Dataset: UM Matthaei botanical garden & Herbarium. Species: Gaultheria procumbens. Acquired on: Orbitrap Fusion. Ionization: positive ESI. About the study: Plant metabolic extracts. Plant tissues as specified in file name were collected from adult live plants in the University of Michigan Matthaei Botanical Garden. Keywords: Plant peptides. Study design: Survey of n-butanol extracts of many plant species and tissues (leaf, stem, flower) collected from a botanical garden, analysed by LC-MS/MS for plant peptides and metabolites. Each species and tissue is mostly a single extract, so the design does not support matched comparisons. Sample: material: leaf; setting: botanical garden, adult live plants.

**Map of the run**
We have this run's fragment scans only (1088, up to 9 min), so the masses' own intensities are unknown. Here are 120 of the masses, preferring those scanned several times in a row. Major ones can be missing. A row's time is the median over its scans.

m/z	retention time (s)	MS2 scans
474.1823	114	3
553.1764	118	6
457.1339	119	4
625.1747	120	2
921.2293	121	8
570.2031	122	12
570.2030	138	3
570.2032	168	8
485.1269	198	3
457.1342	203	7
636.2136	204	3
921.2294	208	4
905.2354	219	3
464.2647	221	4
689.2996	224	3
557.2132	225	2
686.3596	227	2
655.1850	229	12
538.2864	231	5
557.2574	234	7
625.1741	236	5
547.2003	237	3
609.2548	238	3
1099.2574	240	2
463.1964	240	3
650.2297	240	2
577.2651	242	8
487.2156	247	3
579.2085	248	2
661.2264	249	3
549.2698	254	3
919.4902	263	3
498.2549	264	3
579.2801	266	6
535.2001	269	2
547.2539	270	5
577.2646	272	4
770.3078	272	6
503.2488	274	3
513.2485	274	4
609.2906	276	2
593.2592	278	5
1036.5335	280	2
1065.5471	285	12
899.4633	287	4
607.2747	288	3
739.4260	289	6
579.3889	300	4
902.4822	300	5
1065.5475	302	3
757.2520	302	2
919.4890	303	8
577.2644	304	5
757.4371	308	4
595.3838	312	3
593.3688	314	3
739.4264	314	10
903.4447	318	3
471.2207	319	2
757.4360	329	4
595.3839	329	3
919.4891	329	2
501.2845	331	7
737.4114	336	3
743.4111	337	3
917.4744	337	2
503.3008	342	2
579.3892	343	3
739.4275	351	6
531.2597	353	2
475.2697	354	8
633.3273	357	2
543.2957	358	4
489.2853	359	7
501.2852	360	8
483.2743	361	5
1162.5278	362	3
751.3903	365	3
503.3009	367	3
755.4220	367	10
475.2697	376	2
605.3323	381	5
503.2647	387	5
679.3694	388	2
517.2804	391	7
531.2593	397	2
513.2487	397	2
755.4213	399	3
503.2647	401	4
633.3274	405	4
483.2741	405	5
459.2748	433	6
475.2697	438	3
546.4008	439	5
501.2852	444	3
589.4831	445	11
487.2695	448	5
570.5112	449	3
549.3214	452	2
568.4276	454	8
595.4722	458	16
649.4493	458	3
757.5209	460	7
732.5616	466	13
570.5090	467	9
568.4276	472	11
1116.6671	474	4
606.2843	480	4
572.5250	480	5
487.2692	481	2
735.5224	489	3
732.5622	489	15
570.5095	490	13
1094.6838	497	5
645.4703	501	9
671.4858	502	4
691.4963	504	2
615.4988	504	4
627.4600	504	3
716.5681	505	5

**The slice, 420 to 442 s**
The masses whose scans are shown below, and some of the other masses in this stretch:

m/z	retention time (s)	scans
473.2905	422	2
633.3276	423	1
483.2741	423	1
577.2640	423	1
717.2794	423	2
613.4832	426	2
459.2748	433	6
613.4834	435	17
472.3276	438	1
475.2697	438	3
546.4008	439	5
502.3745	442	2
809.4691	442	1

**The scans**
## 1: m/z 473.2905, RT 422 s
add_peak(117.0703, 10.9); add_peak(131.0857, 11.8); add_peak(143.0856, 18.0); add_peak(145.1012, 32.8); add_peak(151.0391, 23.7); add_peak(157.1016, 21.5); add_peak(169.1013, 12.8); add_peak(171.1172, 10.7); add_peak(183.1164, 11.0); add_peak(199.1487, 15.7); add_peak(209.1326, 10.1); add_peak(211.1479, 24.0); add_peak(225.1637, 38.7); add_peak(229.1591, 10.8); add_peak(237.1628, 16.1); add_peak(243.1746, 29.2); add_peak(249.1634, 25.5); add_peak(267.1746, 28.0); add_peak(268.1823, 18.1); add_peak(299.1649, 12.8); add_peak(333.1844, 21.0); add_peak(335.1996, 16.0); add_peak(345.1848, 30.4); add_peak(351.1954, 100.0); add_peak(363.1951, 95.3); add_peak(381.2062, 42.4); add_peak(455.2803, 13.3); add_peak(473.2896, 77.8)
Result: Tentative composition C28H41O6+. Confidence 0.65.
Peak formulas, by exact mass:
- 117.0703 = C9H9+
- 131.0857 = C10H11+
- 143.0856 = C11H11+
- 145.1012 = C11H13+
- 151.0391 = C8H7O3+
- 157.1016 = C12H13+
- 169.1013 = C13H13+
- 171.1172 = C13H15+
- 183.1164 = C14H15+
- 199.1487 = C15H19+
- 209.1326 = C16H17+
- 211.1479 = C16H19+
- 225.1637 = C17H21+
- 229.1591 = C16H21O+
- 237.1628 = C18H21+
- 243.1746 = C17H23O+
- 249.1634 = C19H21+
- 267.1746 = C19H23O+
- 268.1823 = C19H24O+•
- 299.1649 = C19H23O3+
- 455.2803 = C28H39O5+ (H2O lost)
- 473.2896 = precursor

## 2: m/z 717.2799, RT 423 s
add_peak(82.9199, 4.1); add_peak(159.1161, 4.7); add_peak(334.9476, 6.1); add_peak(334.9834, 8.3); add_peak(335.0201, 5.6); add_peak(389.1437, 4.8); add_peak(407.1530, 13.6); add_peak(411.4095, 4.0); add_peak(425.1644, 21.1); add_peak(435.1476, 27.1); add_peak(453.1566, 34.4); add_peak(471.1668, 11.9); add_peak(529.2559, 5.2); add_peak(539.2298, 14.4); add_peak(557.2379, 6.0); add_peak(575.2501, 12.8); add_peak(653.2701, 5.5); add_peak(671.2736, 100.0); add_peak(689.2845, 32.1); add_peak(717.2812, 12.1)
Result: Neutral losses: CO to 689.2845, CH2O2 to 671.2736. Tentative formulas, best first: C34H45N4O11S+ 0.24. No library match.

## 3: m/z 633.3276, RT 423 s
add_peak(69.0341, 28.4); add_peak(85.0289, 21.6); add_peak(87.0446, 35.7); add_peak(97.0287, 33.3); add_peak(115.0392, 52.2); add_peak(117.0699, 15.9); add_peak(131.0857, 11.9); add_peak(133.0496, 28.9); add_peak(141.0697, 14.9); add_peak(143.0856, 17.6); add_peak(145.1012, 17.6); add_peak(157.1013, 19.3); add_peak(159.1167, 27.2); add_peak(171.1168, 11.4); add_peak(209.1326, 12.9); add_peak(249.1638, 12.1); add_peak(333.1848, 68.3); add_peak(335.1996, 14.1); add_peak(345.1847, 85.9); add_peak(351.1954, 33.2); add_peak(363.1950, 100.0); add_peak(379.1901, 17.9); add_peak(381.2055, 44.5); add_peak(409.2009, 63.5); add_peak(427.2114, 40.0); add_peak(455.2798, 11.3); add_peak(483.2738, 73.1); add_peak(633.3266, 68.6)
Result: Composition C34H49O11+; not identified further. Confidence 0.95. Likely class: Steroids and steroid derivatives.
Peak formulas, by exact mass:
- 69.0341 = C4H5O+
- 85.0289 = C4H5O2+
- 87.0446 = C4H7O2+
- 97.0287 = C5H5O2+
- 115.0392 = C5H7O3+
- 117.0699 = C9H9+
- 131.0857 = C10H11+
- 133.0496 = C5H9O4+
- 141.0697 = C11H9+
- 143.0856 = C11H11+
- 145.1012 = C11H13+
- 157.1013 = C12H13+
- 159.1167 = C12H15+
- 171.1168 = C13H15+
- 209.1326 = C16H17+
- 249.1638 = C19H21+
- 333.1848 = C23H25O2+
- 335.1996 = C23H27O2+
- 345.1847 = C24H25O2+
- 351.1954 = C23H27O3+
- 363.1950 = C24H27O3+
- 379.1901 = C24H27O4+
- 381.2055 = C24H29O4+
- 409.2009 = C25H29O5+
- 427.2114 = C25H31O6+
- 455.2798 = C28H39O5+
- 483.2738 = C29H39O6+
- 633.3266 = precursor

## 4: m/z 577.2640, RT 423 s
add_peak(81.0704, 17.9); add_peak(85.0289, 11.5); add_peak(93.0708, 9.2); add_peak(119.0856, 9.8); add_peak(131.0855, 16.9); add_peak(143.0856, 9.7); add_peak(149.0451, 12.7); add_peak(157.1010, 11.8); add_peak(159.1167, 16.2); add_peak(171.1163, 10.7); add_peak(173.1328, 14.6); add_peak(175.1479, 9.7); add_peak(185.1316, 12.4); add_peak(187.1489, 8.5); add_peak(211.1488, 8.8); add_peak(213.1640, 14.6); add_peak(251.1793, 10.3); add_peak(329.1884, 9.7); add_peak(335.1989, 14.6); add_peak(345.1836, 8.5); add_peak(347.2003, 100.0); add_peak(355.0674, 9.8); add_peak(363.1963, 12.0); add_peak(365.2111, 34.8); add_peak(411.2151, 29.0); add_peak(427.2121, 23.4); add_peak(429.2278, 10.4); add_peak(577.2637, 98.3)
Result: Composition C30H41O11+; not identified further. Confidence 0.92.
Peak formulas, by exact mass:
- 81.0704 = C6H9+
- 85.0289 = C4H5O2+
- 93.0708 = C7H9+
- 119.0856 = C9H11+
- 131.0855 = C10H11+
- 143.0856 = C11H11+
- 149.0451 = C5H9O5+
- 157.1010 = C12H13+
- 159.1167 = C12H15+
- 171.1163 = C13H15+
- 173.1328 = C13H17+
- 175.1479 = C13H19+
- 187.1489 = C14H19+
- 211.1488 = C16H19+
- 213.1640 = C16H21+
- 251.1793 = C19H23+
- 347.2003 = C24H27O2+
- 355.0674 = C15H15O10+
- 363.1963 = C24H27O3+
- 365.2111 = C24H29O3+
- 411.2151 = C25H31O5+
- 427.2121 = C25H31O6+
- 429.2278 = C25H33O6+
- 577.2637 = precursor

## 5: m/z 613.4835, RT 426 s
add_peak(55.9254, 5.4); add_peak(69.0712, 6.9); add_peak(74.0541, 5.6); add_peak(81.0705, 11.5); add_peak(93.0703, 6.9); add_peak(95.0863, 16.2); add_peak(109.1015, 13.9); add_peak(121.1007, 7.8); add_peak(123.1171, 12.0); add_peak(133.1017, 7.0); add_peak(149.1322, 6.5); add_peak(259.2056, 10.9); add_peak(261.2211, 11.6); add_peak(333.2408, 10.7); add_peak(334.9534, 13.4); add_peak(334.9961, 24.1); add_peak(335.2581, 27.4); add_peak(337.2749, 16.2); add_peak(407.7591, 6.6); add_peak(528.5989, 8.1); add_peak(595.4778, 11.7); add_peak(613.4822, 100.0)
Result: Tentative composition C39H65O5+.
Peak formulas, by exact mass:
- 81.0705 = C6H9+
- 93.0703 = C7H9+
- 95.0863 = C7H11+
- 109.1015 = C8H13+
- 121.1007 = C9H13+
- 123.1171 = C9H15+
- 133.1017 = C10H13+
- 149.1322 = C11H17+
- 259.2056 = C18H27O+
- 261.2211 = C18H29O+
- 335.2581 = C21H35O3+
- 337.2749 = C21H37O3+
- 613.4822 = precursor

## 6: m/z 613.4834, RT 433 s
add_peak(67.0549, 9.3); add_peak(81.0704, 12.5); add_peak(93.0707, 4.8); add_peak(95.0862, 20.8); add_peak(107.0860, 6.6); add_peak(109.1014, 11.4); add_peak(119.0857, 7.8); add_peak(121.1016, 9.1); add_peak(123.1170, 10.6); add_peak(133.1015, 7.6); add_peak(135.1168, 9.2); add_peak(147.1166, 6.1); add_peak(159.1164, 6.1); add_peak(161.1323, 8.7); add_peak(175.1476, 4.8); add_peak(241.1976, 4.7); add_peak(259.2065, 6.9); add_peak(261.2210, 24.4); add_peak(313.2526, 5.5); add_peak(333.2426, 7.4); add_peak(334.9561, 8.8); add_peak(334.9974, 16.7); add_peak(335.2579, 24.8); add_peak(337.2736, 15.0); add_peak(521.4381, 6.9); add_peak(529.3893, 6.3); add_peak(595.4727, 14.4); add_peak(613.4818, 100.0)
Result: C39H65O5+; most likely C39H64O5 as [M+H]+. No structure assigned. Confidence 0.93. Likely class: Glycerolipids.
Peak formulas, by exact mass:
- 67.0549 = C5H7+
- 81.0704 = C6H9+
- 93.0707 = C7H9+
- 95.0862 = C7H11+
- 107.0860 = C8H11+
- 109.1014 = C8H13+
- 119.0857 = C9H11+
- 121.1016 = C9H13+
- 123.1170 = C9H15+
- 133.1015 = C10H13+
- 135.1168 = C10H15+
- 147.1166 = C11H15+
- 159.1164 = C12H15+
- 161.1323 = C12H17+
- 175.1476 = C13H19+
- 259.2065 = C18H27O+
- 261.2210 = C18H29O+
- 313.2526 = C22H33O+
- 333.2426 = C21H33O3+
- 335.2579 = C21H35O3+
- 337.2736 = C21H37O3+
- 521.4381 = C36H57O2+ (C3H8O3 lost)
- 529.3893 = C33H53O5+ (C6H12 lost)
- 595.4727 = C39H63O4+ (H2O lost)
- 613.4818 = precursor

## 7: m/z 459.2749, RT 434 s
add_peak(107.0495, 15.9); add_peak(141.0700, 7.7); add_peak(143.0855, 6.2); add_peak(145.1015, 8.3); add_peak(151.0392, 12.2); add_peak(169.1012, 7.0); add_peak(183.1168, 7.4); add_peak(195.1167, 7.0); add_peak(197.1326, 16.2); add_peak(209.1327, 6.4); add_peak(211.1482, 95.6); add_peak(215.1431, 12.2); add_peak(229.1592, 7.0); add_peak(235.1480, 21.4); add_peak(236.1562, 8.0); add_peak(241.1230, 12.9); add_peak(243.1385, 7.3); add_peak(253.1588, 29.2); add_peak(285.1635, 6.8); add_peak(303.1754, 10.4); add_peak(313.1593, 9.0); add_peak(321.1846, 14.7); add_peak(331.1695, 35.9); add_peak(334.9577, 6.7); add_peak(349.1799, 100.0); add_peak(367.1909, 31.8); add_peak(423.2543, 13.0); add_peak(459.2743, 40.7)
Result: Tentative composition C27H39O6+. This scan alone may not settle the call. Confidence 0.86.
Peak formulas, by exact mass:
- 107.0495 = C7H7O+
- 141.0700 = C11H9+
- 143.0855 = C11H11+
- 145.1015 = C11H13+
- 151.0392 = C8H7O3+
- 169.1012 = C13H13+
- 183.1168 = C14H15+
- 195.1167 = C15H15+
- 197.1326 = C15H17+
- 209.1327 = C16H17+
- 211.1482 = C16H19+
- 215.1431 = C15H19O+
- 229.1592 = C16H21O+
- 235.1480 = C18H19+
- 241.1230 = C16H17O2+
- 243.1385 = C16H19O2+
- 253.1588 = C18H21O+
- 423.2543 = C27H35O4+ (2 H2O lost)
- 459.2743 = precursor

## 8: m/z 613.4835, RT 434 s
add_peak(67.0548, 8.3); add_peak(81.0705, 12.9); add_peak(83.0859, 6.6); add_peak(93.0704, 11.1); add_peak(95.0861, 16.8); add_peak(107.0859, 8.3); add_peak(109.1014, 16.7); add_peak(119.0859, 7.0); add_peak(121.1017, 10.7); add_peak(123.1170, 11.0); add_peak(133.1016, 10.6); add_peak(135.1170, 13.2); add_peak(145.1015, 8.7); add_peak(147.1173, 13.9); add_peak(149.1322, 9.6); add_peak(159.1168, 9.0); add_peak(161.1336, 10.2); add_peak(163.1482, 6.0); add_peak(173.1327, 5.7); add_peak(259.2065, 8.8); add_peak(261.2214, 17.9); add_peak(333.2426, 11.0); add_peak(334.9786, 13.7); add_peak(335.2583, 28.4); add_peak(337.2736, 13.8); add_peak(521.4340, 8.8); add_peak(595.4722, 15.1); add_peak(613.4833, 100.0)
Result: C39H65O5+; most likely C39H64O5 as [M+H]+. No structure assigned. Confidence 0.95.
Peak formulas, by exact mass:
- 67.0548 = C5H7+
- 81.0705 = C6H9+
- 83.0859 = C6H11+
- 93.0704 = C7H9+
- 95.0861 = C7H11+
- 107.0859 = C8H11+
- 109.1014 = C8H13+
- 119.0859 = C9H11+
- 121.1017 = C9H13+
- 123.1170 = C9H15+
- 133.1016 = C10H13+
- 135.1170 = C10H15+
- 145.1015 = C11H13+
- 147.1173 = C11H15+
- 149.1322 = C11H17+
- 159.1168 = C12H15+
- 161.1336 = C12H17+
- 163.1482 = C12H19+
- 173.1327 = C13H17+
- 259.2065 = C18H27O+
- 261.2214 = C18H29O+
- 333.2426 = C21H33O3+
- 335.2583 = C21H35O3+
- 337.2736 = C21H37O3+
- 521.4340 = C36H57O2+ (C3H8O3 lost)
- 595.4722 = C39H63O4+ (H2O lost)
- 613.4833 = precursor

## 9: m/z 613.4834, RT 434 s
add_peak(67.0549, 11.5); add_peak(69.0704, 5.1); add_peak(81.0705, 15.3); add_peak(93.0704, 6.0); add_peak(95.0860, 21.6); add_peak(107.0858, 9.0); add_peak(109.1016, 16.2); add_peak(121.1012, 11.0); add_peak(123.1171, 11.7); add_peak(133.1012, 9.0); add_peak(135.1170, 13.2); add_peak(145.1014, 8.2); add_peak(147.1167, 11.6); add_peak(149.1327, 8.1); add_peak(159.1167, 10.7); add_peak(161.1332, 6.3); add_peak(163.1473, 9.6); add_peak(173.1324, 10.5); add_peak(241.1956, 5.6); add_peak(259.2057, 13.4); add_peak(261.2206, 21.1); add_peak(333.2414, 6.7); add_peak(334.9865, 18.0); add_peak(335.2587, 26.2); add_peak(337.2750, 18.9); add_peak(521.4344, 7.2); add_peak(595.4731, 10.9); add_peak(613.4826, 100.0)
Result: C39H65O5+; most likely C39H64O5 as [M+H]+. No structure assigned. Confidence 0.95. Likely class: Glycerolipids.
Peak formulas, by exact mass:
- 67.0549 = C5H7+
- 69.0704 = C5H9+
- 81.0705 = C6H9+
- 93.0704 = C7H9+
- 95.0860 = C7H11+
- 107.0858 = C8H11+
- 109.1016 = C8H13+
- 121.1012 = C9H13+
- 123.1171 = C9H15+
- 133.1012 = C10H13+
- 135.1170 = C10H15+
- 145.1014 = C11H13+
- 147.1167 = C11H15+
- 149.1327 = C11H17+
- 159.1167 = C12H15+
- 161.1332 = C12H17+
- 163.1473 = C12H19+
- 173.1324 = C13H17+
- 241.1956 = C18H25+
- 259.2057 = C18H27O+
- 261.2206 = C18H29O+
- 333.2414 = C21H33O3+
- 335.2587 = C21H35O3+
- 337.2750 = C21H37O3+
- 521.4344 = C36H57O2+ (C3H8O3 lost)
- 595.4731 = C39H63O4+ (H2O lost)
- 613.4826 = precursor

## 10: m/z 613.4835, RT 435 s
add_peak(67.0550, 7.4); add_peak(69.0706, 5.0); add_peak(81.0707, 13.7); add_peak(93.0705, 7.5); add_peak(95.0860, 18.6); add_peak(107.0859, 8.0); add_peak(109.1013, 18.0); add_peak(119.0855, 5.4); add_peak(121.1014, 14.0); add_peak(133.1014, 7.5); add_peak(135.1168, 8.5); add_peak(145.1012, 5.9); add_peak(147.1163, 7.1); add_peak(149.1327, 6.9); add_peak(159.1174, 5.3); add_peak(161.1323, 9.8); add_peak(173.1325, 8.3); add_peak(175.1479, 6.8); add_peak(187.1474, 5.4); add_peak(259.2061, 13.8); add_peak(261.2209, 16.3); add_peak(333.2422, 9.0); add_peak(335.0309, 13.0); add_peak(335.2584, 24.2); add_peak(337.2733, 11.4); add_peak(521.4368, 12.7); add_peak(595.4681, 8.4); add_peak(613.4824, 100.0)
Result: C39H65O5+; most likely C39H64O5 as [M+H]+. No structure assigned. Confidence 0.96. Likely class: Glycerolipids.
Peak formulas, by exact mass:
- 67.0550 = C5H7+
- 69.0706 = C5H9+
- 81.0707 = C6H9+
- 93.0705 = C7H9+
- 95.0860 = C7H11+
- 107.0859 = C8H11+
- 109.1013 = C8H13+
- 119.0855 = C9H11+
- 121.1014 = C9H13+
- 133.1014 = C10H13+
- 135.1168 = C10H15+
- 145.1012 = C11H13+
- 147.1163 = C11H15+
- 149.1327 = C11H17+
- 159.1174 = C12H15+
- 161.1323 = C12H17+
- 173.1325 = C13H17+
- 175.1479 = C13H19+
- 187.1474 = C14H19+
- 259.2061 = C18H27O+
- 261.2209 = C18H29O+
- 333.2422 = C21H33O3+
- 335.2584 = C21H35O3+
- 337.2733 = C21H37O3+
- 521.4368 = C36H57O2+ (C3H8O3 lost)
- 613.4824 = precursor

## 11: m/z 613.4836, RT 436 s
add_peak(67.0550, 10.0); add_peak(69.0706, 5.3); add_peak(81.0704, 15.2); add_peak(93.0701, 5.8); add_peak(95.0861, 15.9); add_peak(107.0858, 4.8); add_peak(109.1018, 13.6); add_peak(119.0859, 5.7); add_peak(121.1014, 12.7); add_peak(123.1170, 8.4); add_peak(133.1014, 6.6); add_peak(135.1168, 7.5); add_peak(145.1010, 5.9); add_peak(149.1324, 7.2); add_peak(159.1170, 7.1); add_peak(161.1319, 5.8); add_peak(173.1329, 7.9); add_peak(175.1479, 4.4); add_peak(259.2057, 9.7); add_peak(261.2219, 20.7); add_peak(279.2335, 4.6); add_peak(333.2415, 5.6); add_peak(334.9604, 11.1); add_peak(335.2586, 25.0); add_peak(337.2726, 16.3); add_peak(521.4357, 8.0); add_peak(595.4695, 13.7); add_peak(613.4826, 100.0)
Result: C39H65O5+; most likely C39H64O5 as [M+H]+. No structure assigned. Confidence 0.96. Likely class: Glycerolipids.
Peak formulas, by exact mass:
- 67.0550 = C5H7+
- 69.0706 = C5H9+
- 81.0704 = C6H9+
- 93.0701 = C7H9+
- 95.0861 = C7H11+
- 107.0858 = C8H11+
- 109.1018 = C8H13+
- 119.0859 = C9H11+
- 121.1014 = C9H13+
- 123.1170 = C9H15+
- 133.1014 = C10H13+
- 135.1168 = C10H15+
- 145.1010 = C11H13+
- 149.1324 = C11H17+
- 159.1170 = C12H15+
- 161.1319 = C12H17+
- 173.1329 = C13H17+
- 175.1479 = C13H19+
- 259.2057 = C18H27O+
- 261.2219 = C18H29O+
- 279.2335 = C18H31O2+
- 333.2415 = C21H33O3+
- 335.2586 = C21H35O3+
- 337.2726 = C21H37O3+
- 521.4357 = C36H57O2+ (C3H8O3 lost)
- 613.4826 = precursor

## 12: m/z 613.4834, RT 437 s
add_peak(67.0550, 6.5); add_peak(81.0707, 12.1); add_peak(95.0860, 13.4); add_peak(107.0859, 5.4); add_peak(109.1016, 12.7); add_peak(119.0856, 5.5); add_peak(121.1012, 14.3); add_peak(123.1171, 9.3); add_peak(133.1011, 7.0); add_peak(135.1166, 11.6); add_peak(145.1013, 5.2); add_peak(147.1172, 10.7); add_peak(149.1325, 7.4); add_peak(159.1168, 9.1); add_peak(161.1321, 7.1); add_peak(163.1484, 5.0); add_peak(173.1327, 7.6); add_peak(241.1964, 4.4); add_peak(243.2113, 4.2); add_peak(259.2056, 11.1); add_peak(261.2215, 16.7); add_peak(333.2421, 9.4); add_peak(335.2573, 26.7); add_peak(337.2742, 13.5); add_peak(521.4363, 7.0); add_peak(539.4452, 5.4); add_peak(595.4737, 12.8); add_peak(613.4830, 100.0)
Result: C39H65O5+; most likely C39H64O5 as [M+H]+. No structure assigned. Confidence 0.97. Likely class: Glycerolipids.
Peak formulas, by exact mass:
- 67.0550 = C5H7+
- 81.0707 = C6H9+
- 95.0860 = C7H11+
- 107.0859 = C8H11+
- 109.1016 = C8H13+
- 119.0856 = C9H11+
- 121.1012 = C9H13+
- 123.1171 = C9H15+
- 133.1011 = C10H13+
- 135.1166 = C10H15+
- 145.1013 = C11H13+
- 147.1172 = C11H15+
- 149.1325 = C11H17+
- 159.1168 = C12H15+
- 161.1321 = C12H17+
- 163.1484 = C12H19+
- 173.1327 = C13H17+
- 241.1964 = C18H25+
- 243.2113 = C18H27+
- 259.2056 = C18H27O+
- 261.2215 = C18H29O+
- 333.2421 = C21H33O3+
- 335.2573 = C21H35O3+
- 337.2742 = C21H37O3+
- 521.4363 = C36H57O2+ (C3H8O3 lost)
- 539.4452 = C36H59O3+ (C3H6O2 lost)
- 595.4737 = C39H63O4+ (H2O lost)
- 613.4830 = precursor

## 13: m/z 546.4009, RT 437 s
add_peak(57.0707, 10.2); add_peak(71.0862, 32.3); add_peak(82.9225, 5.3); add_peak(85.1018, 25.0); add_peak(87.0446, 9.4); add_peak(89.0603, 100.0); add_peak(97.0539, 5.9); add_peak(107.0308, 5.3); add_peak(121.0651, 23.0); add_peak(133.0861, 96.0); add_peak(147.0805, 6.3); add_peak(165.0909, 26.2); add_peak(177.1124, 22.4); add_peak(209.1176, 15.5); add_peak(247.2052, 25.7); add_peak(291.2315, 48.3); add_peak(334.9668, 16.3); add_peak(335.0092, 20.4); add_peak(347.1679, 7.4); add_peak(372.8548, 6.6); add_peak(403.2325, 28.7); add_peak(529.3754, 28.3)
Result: Level 3: related to the [M+NH4]+ ion of Nonoxynol-9, CCCCCCCCCc1ccc(OCCOCCOCCOCCOCCOCCOCCOCCOCCO)cc1, with -C4H8O2 (-88.0524 Da). That gives C29H52O8 ([M+NH4]+). The link is tentative.
Peak formulas, by exact mass:
- 57.0707 = C4H9+
- 71.0862 = C5H11+
- 85.1018 = C6H13+
- 87.0446 = C4H7O2+
- 121.0651 = C8H9O+
- 147.0805 = C10H11O+
- 165.0909 = C10H13O2+
- 209.1176 = C12H17O3+
- 247.2052 = C17H27O+
- 291.2315 = C19H31O2+
- 403.2325 = C20H35O8+
- 529.3754 = C29H53O8+ (NH3 lost)

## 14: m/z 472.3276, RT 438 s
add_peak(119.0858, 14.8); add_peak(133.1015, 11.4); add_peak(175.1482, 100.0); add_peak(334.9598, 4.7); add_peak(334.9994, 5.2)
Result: Tentative composition C25H46NO7+. Confidence 0.77.
Peak formulas, by exact mass:
- 119.0858 = C9H11+
- 133.1015 = C10H13+
- 175.1482 = C13H19+

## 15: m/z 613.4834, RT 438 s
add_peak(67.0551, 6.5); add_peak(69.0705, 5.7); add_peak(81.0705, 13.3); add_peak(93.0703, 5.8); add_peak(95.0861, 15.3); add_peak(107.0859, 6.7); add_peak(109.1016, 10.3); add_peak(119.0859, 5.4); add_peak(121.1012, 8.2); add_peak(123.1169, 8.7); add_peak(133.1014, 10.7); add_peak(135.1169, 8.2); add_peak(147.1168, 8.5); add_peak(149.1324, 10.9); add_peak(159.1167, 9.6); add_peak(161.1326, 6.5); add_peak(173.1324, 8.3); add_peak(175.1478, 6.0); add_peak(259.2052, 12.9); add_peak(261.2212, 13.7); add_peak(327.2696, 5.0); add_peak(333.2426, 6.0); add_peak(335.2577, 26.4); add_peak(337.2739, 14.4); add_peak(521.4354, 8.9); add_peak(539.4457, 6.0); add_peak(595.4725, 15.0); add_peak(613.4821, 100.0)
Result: C39H65O5+; most likely C39H64O5 as [M+H]+. No structure assigned. Confidence 0.96.
Peak formulas, by exact mass:
- 67.0551 = C5H7+
- 69.0705 = C5H9+
- 81.0705 = C6H9+
- 93.0703 = C7H9+
- 95.0861 = C7H11+
- 107.0859 = C8H11+
- 109.1016 = C8H13+
- 119.0859 = C9H11+
- 121.1012 = C9H13+
- 123.1169 = C9H15+
- 133.1014 = C10H13+
- 135.1169 = C10H15+
- 147.1168 = C11H15+
- 149.1324 = C11H17+
- 159.1167 = C12H15+
- 161.1326 = C12H17+
- 173.1324 = C13H17+
- 175.1478 = C13H19+
- 259.2052 = C18H27O+
- 261.2212 = C18H29O+
- 327.2696 = C23H35O+
- 333.2426 = C21H33O3+
- 335.2577 = C21H35O3+
- 337.2739 = C21H37O3+
- 521.4354 = C36H57O2+ (C3H8O3 lost)
- 539.4457 = C36H59O3+ (C3H6O2 lost)
- 595.4725 = C39H63O4+ (H2O lost)
- 613.4821 = precursor

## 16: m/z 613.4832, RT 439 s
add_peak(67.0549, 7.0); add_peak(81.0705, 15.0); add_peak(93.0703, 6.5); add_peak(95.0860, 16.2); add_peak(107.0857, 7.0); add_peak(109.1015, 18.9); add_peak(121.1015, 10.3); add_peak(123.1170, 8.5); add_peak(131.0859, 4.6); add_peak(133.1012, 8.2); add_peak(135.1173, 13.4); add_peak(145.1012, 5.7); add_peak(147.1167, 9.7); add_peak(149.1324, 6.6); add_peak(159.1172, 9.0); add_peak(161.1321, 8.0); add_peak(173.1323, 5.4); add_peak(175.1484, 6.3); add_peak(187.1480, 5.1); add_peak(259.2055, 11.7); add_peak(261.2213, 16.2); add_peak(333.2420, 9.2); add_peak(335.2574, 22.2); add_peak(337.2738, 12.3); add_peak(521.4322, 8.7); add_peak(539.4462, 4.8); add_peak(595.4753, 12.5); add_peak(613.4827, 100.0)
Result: C39H65O5+; most likely C39H64O5 as [M+H]+. No structure assigned. Confidence 0.97. Likely class: Glycerolipids.
Peak formulas, by exact mass:
- 67.0549 = C5H7+
- 81.0705 = C6H9+
- 93.0703 = C7H9+
- 95.0860 = C7H11+
- 107.0857 = C8H11+
- 109.1015 = C8H13+
- 121.1015 = C9H13+
- 123.1170 = C9H15+
- 131.0859 = C10H11+
- 133.1012 = C10H13+
- 135.1173 = C10H15+
- 145.1012 = C11H13+
- 147.1167 = C11H15+
- 149.1324 = C11H17+
- 159.1172 = C12H15+
- 161.1321 = C12H17+
- 173.1323 = C13H17+
- 175.1484 = C13H19+
- 187.1480 = C14H19+
- 259.2055 = C18H27O+
- 261.2213 = C18H29O+
- 333.2420 = C21H33O3+
- 335.2574 = C21H35O3+
- 337.2738 = C21H37O3+
- 539.4462 = C36H59O3+ (C3H6O2 lost)
- 595.4753 = C39H63O4+ (H2O lost)
- 613.4827 = precursor

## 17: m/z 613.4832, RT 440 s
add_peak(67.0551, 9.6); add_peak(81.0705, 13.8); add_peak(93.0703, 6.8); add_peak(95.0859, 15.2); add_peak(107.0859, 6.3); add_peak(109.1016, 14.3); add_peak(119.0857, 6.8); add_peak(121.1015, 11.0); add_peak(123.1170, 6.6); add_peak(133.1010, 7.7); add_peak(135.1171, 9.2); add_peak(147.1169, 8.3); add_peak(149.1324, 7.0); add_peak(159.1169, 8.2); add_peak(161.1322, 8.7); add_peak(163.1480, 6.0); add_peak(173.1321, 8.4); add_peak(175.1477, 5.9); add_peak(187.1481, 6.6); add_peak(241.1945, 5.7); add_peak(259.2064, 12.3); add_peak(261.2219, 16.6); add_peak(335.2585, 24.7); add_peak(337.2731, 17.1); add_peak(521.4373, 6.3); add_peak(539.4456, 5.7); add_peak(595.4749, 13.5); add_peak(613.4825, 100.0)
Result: Composition C39H65O5+; not identified further. Confidence 1.00. Likely class: Glycerolipids.
Peak formulas, by exact mass:
- 67.0551 = C5H7+
- 81.0705 = C6H9+
- 93.0703 = C7H9+
- 95.0859 = C7H11+
- 107.0859 = C8H11+
- 109.1016 = C8H13+
- 119.0857 = C9H11+
- 121.1015 = C9H13+
- 123.1170 = C9H15+
- 133.1010 = C10H13+
- 135.1171 = C10H15+
- 147.1169 = C11H15+
- 149.1324 = C11H17+
- 159.1169 = C12H15+
- 161.1322 = C12H17+
- 163.1480 = C12H19+
- 173.1321 = C13H17+
- 175.1477 = C13H19+
- 187.1481 = C14H19+
- 241.1945 = C18H25+
- 259.2064 = C18H27O+
- 261.2219 = C18H29O+
- 335.2585 = C21H35O3+
- 337.2731 = C21H37O3+
- 521.4373 = C36H57O2+ (C3H8O3 lost)
- 539.4456 = C36H59O3+ (C3H6O2 lost)
- 595.4749 = C39H63O4+ (H2O lost)
- 613.4825 = precursor

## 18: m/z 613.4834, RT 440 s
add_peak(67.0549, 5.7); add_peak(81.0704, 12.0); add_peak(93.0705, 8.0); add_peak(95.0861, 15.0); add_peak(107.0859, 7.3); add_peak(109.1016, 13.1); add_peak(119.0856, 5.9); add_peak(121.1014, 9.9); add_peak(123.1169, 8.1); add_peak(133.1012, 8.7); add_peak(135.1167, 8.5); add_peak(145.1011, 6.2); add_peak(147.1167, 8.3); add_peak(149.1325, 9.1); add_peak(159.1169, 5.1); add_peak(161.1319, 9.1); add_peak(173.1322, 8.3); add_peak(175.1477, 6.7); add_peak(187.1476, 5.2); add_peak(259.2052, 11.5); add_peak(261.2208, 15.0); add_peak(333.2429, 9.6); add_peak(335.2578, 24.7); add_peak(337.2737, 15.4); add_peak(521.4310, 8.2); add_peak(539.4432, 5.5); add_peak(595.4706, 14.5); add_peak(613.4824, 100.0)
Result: Composition C39H65O5+; not identified further. Confidence 1.00.
Peak formulas, by exact mass:
- 67.0549 = C5H7+
- 81.0704 = C6H9+
- 93.0705 = C7H9+
- 95.0861 = C7H11+
- 107.0859 = C8H11+
- 109.1016 = C8H13+
- 119.0856 = C9H11+
- 121.1014 = C9H13+
- 123.1169 = C9H15+
- 133.1012 = C10H13+
- 135.1167 = C10H15+
- 145.1011 = C11H13+
- 147.1167 = C11H15+
- 149.1325 = C11H17+
- 159.1169 = C12H15+
- 161.1319 = C12H17+
- 173.1322 = C13H17+
- 175.1477 = C13H19+
- 187.1476 = C14H19+
- 259.2052 = C18H27O+
- 261.2208 = C18H29O+
- 333.2429 = C21H33O3+
- 335.2578 = C21H35O3+
- 337.2737 = C21H37O3+
- 595.4706 = C39H63O4+ (H2O lost)
- 613.4824 = precursor

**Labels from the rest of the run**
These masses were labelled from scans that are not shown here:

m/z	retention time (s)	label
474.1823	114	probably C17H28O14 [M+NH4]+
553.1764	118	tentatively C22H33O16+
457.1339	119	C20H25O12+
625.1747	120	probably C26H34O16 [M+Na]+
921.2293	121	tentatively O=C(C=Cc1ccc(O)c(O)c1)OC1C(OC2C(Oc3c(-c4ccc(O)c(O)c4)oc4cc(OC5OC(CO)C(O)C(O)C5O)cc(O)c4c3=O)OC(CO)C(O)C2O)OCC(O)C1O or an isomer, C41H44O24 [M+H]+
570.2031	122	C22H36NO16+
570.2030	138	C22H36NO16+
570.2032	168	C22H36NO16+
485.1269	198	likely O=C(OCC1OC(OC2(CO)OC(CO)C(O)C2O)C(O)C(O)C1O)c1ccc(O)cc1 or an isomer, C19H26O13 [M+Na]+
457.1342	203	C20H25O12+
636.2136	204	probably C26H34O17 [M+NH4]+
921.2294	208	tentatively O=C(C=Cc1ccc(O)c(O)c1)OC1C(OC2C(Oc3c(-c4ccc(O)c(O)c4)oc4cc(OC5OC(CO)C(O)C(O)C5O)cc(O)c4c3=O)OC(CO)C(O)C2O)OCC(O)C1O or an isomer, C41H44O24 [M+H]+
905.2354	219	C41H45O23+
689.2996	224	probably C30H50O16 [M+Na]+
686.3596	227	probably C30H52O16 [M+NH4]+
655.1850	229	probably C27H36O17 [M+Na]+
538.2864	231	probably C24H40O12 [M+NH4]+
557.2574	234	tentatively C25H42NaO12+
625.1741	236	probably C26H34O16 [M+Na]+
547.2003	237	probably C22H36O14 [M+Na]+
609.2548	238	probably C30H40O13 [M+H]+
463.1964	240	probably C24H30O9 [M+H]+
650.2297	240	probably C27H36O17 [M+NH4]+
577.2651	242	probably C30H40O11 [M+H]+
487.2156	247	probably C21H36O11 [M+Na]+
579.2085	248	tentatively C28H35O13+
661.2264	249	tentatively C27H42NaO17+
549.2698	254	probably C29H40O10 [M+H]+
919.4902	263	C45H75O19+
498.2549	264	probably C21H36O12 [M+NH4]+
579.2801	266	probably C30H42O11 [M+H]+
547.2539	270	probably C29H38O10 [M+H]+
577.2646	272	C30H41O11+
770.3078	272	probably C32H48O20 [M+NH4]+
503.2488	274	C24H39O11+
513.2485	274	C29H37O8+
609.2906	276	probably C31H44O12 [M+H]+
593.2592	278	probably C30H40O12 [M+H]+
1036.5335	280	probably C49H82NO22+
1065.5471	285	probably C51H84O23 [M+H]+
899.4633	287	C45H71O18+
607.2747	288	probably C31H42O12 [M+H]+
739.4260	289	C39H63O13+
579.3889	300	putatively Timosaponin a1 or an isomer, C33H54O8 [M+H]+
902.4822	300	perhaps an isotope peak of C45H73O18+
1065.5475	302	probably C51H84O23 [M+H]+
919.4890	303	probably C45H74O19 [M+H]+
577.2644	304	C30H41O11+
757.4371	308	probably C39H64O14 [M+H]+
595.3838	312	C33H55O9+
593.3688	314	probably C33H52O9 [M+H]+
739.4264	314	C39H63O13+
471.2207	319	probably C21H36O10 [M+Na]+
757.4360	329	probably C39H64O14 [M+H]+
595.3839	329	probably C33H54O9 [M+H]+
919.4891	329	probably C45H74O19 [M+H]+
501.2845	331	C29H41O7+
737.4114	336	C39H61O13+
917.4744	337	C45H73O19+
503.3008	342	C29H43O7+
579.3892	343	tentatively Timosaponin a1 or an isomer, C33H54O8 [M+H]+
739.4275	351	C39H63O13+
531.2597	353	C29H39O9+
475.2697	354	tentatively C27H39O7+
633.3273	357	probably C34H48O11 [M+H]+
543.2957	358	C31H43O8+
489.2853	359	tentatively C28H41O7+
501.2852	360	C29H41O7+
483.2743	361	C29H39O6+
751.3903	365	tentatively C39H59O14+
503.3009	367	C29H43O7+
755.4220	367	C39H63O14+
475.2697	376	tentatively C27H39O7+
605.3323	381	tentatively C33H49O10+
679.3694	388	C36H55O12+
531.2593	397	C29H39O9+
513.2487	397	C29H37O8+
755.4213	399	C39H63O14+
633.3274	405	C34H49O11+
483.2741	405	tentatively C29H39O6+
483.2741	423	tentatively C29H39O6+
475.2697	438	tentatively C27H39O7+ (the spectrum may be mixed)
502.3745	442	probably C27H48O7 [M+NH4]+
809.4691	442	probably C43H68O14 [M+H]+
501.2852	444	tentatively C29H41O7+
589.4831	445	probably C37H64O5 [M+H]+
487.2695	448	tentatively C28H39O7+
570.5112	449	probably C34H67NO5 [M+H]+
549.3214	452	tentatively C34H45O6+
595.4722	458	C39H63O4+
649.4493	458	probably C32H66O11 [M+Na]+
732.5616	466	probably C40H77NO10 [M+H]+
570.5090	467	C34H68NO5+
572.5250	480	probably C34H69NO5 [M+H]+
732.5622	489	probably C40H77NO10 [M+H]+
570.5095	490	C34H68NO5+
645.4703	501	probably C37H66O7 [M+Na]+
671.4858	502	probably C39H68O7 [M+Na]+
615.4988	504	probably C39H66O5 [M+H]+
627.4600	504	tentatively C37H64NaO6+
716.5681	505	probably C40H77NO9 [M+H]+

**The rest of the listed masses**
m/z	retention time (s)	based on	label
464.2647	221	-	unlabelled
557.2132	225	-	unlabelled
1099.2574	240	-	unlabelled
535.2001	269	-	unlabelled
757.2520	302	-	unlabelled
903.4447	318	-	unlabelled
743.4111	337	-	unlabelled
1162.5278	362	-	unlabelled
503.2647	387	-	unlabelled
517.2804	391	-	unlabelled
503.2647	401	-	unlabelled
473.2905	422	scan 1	tentatively C28H41O6+
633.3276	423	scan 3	C34H49O11+
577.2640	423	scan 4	C30H41O11+
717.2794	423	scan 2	unlabelled
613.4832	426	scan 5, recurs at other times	tentatively C39H65O5+ (perhaps background, or a peak's tail)
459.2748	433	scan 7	tentatively C27H39O6+
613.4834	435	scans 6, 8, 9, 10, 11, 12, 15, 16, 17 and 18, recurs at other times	probably C39H64O5 [M+H]+ (perhaps background, or a peak's tail)
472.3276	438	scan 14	tentatively C25H46NO7+
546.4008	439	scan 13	probably C29H52O8 [M+NH4]+
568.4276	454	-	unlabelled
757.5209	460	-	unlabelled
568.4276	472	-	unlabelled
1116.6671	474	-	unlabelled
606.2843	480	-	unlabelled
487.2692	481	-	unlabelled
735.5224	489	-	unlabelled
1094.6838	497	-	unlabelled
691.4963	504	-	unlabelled